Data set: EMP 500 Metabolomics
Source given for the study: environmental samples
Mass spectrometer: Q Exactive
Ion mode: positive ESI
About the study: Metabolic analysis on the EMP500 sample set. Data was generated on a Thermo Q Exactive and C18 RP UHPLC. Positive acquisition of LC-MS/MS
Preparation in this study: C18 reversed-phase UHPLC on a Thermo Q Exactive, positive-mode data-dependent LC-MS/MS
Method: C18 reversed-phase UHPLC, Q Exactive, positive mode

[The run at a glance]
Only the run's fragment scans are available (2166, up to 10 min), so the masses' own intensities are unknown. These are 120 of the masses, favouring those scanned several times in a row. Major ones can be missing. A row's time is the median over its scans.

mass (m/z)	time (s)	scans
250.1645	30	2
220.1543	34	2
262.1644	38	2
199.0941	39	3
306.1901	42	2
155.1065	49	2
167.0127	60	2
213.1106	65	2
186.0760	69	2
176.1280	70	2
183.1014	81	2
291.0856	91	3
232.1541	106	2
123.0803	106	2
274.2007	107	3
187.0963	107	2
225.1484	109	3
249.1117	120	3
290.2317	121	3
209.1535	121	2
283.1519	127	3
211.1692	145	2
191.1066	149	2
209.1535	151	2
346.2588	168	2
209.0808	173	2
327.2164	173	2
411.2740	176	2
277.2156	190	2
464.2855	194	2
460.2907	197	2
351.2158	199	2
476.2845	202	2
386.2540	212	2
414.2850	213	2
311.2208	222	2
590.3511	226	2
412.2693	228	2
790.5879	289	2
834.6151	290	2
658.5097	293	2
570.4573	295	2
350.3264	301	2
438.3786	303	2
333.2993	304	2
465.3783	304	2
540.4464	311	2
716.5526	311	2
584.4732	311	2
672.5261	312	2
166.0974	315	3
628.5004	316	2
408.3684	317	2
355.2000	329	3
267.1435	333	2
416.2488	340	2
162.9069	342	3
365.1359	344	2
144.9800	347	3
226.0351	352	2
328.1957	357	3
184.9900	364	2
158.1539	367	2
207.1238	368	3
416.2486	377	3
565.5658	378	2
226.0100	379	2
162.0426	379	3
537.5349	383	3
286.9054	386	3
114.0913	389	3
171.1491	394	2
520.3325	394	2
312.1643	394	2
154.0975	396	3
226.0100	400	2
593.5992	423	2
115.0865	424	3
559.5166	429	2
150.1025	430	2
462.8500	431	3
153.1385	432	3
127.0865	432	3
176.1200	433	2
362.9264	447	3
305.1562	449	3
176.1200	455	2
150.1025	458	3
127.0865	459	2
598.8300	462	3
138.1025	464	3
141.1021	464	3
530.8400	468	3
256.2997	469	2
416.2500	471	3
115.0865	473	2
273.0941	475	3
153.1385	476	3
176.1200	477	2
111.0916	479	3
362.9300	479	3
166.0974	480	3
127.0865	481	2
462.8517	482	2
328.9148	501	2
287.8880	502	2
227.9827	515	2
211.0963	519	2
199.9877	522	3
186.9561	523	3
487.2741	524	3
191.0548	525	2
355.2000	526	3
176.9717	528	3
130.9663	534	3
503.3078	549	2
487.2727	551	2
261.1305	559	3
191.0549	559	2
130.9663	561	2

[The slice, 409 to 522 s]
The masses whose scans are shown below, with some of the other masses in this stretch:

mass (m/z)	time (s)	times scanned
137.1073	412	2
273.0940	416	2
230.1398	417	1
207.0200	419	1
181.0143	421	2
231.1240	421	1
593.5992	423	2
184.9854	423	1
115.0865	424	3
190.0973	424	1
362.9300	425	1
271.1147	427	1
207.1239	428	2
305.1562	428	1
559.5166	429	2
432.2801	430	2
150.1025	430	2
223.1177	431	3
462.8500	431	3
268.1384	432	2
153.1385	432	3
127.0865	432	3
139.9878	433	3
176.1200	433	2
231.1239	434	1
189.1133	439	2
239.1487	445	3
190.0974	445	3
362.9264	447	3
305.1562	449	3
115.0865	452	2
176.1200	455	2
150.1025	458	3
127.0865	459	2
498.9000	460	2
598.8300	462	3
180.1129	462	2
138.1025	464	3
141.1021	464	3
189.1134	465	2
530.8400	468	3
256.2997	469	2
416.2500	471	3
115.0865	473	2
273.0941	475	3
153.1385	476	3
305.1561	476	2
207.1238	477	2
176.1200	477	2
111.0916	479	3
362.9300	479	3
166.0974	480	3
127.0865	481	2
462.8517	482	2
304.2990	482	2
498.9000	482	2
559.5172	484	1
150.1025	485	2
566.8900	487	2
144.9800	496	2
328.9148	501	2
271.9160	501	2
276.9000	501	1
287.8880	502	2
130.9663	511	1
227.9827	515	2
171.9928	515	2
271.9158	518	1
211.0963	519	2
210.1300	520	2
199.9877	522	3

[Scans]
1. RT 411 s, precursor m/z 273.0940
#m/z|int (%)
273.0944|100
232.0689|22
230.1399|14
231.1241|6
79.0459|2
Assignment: Composition C10H18NaO7+; not identified further. This ion alone may not settle the call.

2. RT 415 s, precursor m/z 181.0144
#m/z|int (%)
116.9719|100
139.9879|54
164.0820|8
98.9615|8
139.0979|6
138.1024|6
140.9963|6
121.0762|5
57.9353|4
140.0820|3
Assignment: Probably not a sample metabolite as such: nickel adduct ion, NiC6H9N3+.

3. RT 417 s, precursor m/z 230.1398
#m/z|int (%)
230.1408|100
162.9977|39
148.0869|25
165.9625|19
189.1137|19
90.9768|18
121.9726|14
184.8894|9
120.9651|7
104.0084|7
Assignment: Composition C12H16N5+; not identified further. This ion alone may not settle the call.

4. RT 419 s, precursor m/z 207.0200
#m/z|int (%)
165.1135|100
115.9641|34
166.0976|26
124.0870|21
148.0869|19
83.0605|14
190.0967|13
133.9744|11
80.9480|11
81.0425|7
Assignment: Unassigned.

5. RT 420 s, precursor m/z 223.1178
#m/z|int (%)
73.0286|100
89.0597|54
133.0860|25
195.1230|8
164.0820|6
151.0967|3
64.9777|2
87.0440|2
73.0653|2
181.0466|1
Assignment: Tentatively 2-[2-[2-(2-hydroxyethoxy)ethoxy]ethoxy]ethyl formate, O=COCCOCCOCCOCCO (C9H18O6, [M+H]+). Likely class: Carboxylic acids and derivatives.
Ranked candidates for C9H18O6 [M+H]+: 2-[2-[2-(2-hydroxyethoxy)ethoxy]ethoxy]ethyl formate, O=COCCOCCOCCOCCO 0.54; none of these 0.46
Peaks: 73.0286 C3H5O2+ (C6H14O4 lost); 89.0597 C4H9O2+ (C5H10O4 lost); 133.0860 C6H13O3+ (C3H6O3 lost); 195.1230 C8H19O5+ (CO lost)

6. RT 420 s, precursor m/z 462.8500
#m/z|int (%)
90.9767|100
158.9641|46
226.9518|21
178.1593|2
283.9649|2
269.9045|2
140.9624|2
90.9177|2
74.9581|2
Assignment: Probably not a sample metabolite as such: salt cluster ion, C4H8O10Cl2Na6K+.

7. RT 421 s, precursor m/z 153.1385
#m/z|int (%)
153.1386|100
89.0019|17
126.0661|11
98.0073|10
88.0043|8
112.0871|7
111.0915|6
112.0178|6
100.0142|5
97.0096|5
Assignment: Best ion formula, uncertain: C9H17N2+. A better scan would help confirm this.

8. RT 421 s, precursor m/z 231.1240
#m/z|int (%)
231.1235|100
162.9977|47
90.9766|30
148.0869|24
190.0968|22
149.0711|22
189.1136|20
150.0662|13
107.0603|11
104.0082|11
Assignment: Composition C12H15N4O+; not identified further. A better scan would help confirm this.
Peaks: 107.0603 C6H7N2+ (C6H8N2O lost); 148.0869 C8H10N3+ (C4H5NO lost); 149.0711 C8H9N2O+ (C4H6N2 lost); 150.0662 C7H8N3O+ (C5H7N lost); 189.1136 C10H13N4+ (C2H2O lost); 190.0968 C10H12N3O+ (C2H3N lost); 231.1235 C12H15N4O+ (precursor)

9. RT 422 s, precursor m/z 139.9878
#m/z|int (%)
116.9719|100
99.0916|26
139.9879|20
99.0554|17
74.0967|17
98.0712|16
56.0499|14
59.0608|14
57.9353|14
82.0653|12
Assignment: Probably not a sample metabolite as such: nickel adduct ion, NiC4H6N2+.

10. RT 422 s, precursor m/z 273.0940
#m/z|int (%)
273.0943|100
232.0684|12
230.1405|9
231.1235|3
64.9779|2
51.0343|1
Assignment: Best ion formula, uncertain: C10H18NaO7+. This ion alone may not settle the call.

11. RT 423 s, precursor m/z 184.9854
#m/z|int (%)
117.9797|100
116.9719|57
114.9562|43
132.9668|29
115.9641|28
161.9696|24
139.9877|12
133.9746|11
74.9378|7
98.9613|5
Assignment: Reads as inorganic or metal-containing ion.

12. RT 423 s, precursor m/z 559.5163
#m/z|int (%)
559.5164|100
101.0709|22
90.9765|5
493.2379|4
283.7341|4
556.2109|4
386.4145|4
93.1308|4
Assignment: Composition C34H68N2NaO2+; not identified further. This ion alone may not settle the call.

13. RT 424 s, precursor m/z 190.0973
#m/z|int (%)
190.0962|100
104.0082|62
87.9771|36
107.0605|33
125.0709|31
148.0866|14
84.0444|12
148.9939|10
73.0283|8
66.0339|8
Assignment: Best ion formula, uncertain: C10H12N3O+.

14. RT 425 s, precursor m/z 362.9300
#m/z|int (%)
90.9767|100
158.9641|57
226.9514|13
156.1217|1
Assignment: Reads as salt cluster ion.

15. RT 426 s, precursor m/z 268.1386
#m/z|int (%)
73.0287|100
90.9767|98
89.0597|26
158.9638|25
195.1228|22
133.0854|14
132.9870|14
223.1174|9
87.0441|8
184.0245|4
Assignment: C10H22NO7+; most likely C10H18O7 as [M+NH4]+. No structure assigned. Likely class: Carboxylic acids and derivatives. A better scan would help confirm this.
Ranked candidates for C10H18O7 [M+NH4]+: 2-[2-[2-(2-formyloxyethoxy)ethoxy]ethoxy]ethyl formate, O=COCCOCCOCCOCCOC=O 0.36; O=CC(=O)OCCOCCOCCOCCO (in silico) 0.05; none of these 0.59
Peaks: 73.0287 C3H5O2+ (C7H17NO5 lost); 87.0441 C4H7O2+ (C6H15NO5 lost); 89.0597 C4H9O2+ (C6H13NO5 lost); 133.0854 C6H13O3+ (C4H9NO4 lost); 195.1228 C8H19O5+ (C2H3NO2 lost); 223.1174 C9H19O6+ (CH3NO lost)

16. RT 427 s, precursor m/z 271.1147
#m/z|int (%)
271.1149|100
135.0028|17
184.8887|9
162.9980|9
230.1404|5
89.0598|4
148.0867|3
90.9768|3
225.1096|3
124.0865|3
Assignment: Reads as inorganic or metal-containing ion. A better scan would help confirm this.

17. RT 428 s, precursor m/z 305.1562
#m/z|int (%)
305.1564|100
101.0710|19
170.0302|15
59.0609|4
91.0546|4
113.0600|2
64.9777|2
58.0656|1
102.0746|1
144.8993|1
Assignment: Composition C12H26NaO7+; not identified further. This ion alone may not settle the call.

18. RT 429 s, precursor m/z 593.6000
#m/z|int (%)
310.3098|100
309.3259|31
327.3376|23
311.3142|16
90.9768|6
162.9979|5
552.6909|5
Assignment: Likely CCCCCCCCCCCCCCCCCC(=O)NCCNC(=O)CCCCCCCCCCCCCCCCC or a close isomer (C38H76N2O2, [M+H]+). Likely class: Fatty Acyls.
Peaks: 309.3259 C20H41N2+; 310.3098 C20H40NO+; 327.3376 C20H43N2O+

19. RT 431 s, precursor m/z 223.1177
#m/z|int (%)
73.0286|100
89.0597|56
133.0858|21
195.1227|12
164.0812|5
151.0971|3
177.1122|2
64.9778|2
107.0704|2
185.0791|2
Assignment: Tentatively 2-[2-[2-(2-hydroxyethoxy)ethoxy]ethoxy]ethyl formate, O=COCCOCCOCCOCCO (C9H18O6, [M+H]+). Likely class: Carboxylic acids and derivatives.
Ranked candidates for C9H18O6 [M+H]+: 2-[2-[2-(2-hydroxyethoxy)ethoxy]ethoxy]ethyl formate, O=COCCOCCOCCOCCO 0.54; none of these 0.46
Peaks: 73.0286 C3H5O2+ (C6H14O4 lost); 89.0597 C4H9O2+ (C5H10O4 lost); 133.0858 C6H13O3+ (C3H6O3 lost); 195.1227 C8H19O5+ (CO lost)

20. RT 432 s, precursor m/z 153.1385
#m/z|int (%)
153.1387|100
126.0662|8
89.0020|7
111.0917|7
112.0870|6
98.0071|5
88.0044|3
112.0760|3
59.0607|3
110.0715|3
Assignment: Best ion formula, uncertain: C9H17N2+.

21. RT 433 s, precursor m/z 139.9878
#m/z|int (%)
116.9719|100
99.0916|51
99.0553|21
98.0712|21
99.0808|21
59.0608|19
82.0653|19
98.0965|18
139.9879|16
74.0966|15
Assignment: Not annotated.

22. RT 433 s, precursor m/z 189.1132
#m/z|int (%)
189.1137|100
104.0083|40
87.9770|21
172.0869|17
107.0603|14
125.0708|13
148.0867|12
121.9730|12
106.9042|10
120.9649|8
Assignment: Best ion formula, uncertain: C10H13N4+.

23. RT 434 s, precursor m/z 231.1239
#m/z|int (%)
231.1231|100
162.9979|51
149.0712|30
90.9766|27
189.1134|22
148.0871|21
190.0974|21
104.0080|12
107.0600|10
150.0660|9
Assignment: Composition C12H15N4O+; not identified further. A better scan would help confirm this.
Peaks: 107.0600 C6H7N2+ (C6H8N2O lost); 148.0871 C8H10N3+ (C4H5NO lost); 149.0712 C8H9N2O+ (C4H6N2 lost); 150.0660 C7H8N3O+ (C5H7N lost); 189.1134 C10H13N4+ (C2H2O lost); 190.0974 C10H12N3O+ (C2H3N lost); 231.1231 C12H15N4O+ (precursor)

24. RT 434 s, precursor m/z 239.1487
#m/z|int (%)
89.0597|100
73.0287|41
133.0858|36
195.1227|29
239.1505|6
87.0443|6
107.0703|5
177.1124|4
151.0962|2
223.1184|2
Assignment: Likely pentaethylene glycol, OCCOCCOCCOCCOCCO (C10H22O6, [M+H]+). Likely class: Organooxygen compounds.
Ranked candidates for C10H22O6 [M+H]+: pentaethylene glycol, OCCOCCOCCOCCOCCO 0.88; none of these 0.12
Peaks: 73.0287 C3H5O2+; 87.0443 C4H7O2+; 89.0597 C4H9O2+ (piece *CCOCCO); 107.0703 C4H11O3+ (piece *OCCOCCO); 133.0858 C6H13O3+ (piece *CCOCCOCCO); 195.1227 C8H19O5+ (C2H4O lost); 239.1505 C10H23O6+ (precursor)

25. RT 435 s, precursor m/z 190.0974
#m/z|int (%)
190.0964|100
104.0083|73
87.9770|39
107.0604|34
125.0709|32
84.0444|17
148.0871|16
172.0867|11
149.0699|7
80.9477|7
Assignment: Best ion formula, uncertain: C10H12N3O+.

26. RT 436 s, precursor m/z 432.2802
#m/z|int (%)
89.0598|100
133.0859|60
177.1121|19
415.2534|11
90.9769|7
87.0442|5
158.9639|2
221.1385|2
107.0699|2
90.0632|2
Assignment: Likely Nonaethylene glycol, OCCOCCOCCOCCOCCOCCOCCOCCOCCO (C18H38O10, [M+NH4]+). Likely class: Organooxygen compounds.
Ranked candidates for C18H38O10 [M+NH4]+: Nonaethylene glycol, OCCOCCOCCOCCOCCOCCOCCOCCOCCO 0.88; none of these 0.12
Peaks: 87.0442 C4H7O2+; 89.0598 C4H9O2+ (piece *CCOCCO); 133.0859 C6H13O3+ (piece *CCOCCOCCO); 177.1121 C8H17O4+ (piece *CCOCCOCCOCCO); 415.2534 C18H39O10+ (NH3 lost)

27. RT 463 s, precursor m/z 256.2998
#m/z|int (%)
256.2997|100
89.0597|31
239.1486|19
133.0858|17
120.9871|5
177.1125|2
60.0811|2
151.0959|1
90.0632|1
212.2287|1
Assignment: By mass alone: 60.0811 C3H10N+.

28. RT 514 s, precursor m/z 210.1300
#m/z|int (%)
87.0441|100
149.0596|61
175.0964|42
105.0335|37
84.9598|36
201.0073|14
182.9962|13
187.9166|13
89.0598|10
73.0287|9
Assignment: No annotation.

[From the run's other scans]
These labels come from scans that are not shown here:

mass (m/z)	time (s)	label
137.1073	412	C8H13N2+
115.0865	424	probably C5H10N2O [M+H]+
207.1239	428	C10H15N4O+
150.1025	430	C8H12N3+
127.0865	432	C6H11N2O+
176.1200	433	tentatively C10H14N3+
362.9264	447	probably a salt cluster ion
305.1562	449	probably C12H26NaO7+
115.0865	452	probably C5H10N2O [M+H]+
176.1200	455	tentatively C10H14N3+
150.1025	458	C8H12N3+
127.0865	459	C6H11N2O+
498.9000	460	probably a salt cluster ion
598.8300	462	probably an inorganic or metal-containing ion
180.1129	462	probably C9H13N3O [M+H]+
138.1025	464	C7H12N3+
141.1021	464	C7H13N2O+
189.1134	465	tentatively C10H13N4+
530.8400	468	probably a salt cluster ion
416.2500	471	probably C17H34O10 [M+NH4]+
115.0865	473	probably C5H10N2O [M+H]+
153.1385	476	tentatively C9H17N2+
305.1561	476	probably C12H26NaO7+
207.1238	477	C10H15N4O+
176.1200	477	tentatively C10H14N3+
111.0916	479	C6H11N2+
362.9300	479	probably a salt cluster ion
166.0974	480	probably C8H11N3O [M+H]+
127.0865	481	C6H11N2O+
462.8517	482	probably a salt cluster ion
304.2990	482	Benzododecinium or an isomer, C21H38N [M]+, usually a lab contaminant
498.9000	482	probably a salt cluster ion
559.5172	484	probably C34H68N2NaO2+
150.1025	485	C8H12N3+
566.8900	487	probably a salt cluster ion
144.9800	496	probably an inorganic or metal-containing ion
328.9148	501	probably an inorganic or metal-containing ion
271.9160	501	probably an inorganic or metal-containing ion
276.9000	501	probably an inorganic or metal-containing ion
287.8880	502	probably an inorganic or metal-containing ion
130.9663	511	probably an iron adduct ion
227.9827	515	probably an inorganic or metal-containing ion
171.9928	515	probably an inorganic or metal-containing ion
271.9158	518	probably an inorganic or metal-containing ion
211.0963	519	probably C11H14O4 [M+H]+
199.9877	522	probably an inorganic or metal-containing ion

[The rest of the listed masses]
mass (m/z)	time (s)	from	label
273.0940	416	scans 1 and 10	probably C10H18NaO7+
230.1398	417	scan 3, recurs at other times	probably C12H16N5+ (perhaps background, or a peak's tail)
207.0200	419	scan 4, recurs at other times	unassigned (perhaps background, or a peak's tail)
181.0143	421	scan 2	probably a nickel adduct ion
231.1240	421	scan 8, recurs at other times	probably C12H15N4O+ (perhaps background, or a peak's tail)
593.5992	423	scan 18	likely CCCCCCCCCCCCCCCCCC(=O)NCCNC(=O)CCCCCCCCCCCCCCCCC or an isomer, C38H76N2O2 [M+H]+, usually a lab contaminant
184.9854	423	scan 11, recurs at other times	probably an inorganic or metal-containing ion (perhaps background, or a peak's tail)
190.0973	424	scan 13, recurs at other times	tentatively C10H12N3O+ (perhaps background, or a peak's tail)
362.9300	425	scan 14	probably a salt cluster ion
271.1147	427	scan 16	probably an inorganic or metal-containing ion
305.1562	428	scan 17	probably C12H26NaO7+
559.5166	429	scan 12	probably C34H68N2NaO2+
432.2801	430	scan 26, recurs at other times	likely Nonaethylene glycol, C18H38O10 [M+NH4]+, usually a lab contaminant (perhaps background, or a peak's tail)
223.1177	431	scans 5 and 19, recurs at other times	tentatively 2-[2-[2-(2-hydroxyethoxy)ethoxy]ethoxy]ethyl formate, C9H18O6 [M+H]+, usually a lab contaminant (perhaps background, or a peak's tail)
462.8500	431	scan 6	probably a salt cluster ion
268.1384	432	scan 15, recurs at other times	probably C10H18O7 [M+NH4]+ (perhaps background, or a peak's tail)
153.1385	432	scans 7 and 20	tentatively C9H17N2+
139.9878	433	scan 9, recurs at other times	probably a nickel adduct ion (perhaps background, or a peak's tail)
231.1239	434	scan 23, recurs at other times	probably C12H15N4O+ (perhaps background, or a peak's tail)
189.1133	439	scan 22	tentatively C10H13N4+
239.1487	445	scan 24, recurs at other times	likely pentaethylene glycol, C10H22O6 [M+H]+, usually a lab contaminant (perhaps background, or a peak's tail)
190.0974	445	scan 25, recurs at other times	tentatively C10H12N3O+ (perhaps background, or a peak's tail)
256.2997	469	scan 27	unassigned
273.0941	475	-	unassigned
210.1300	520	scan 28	unassigned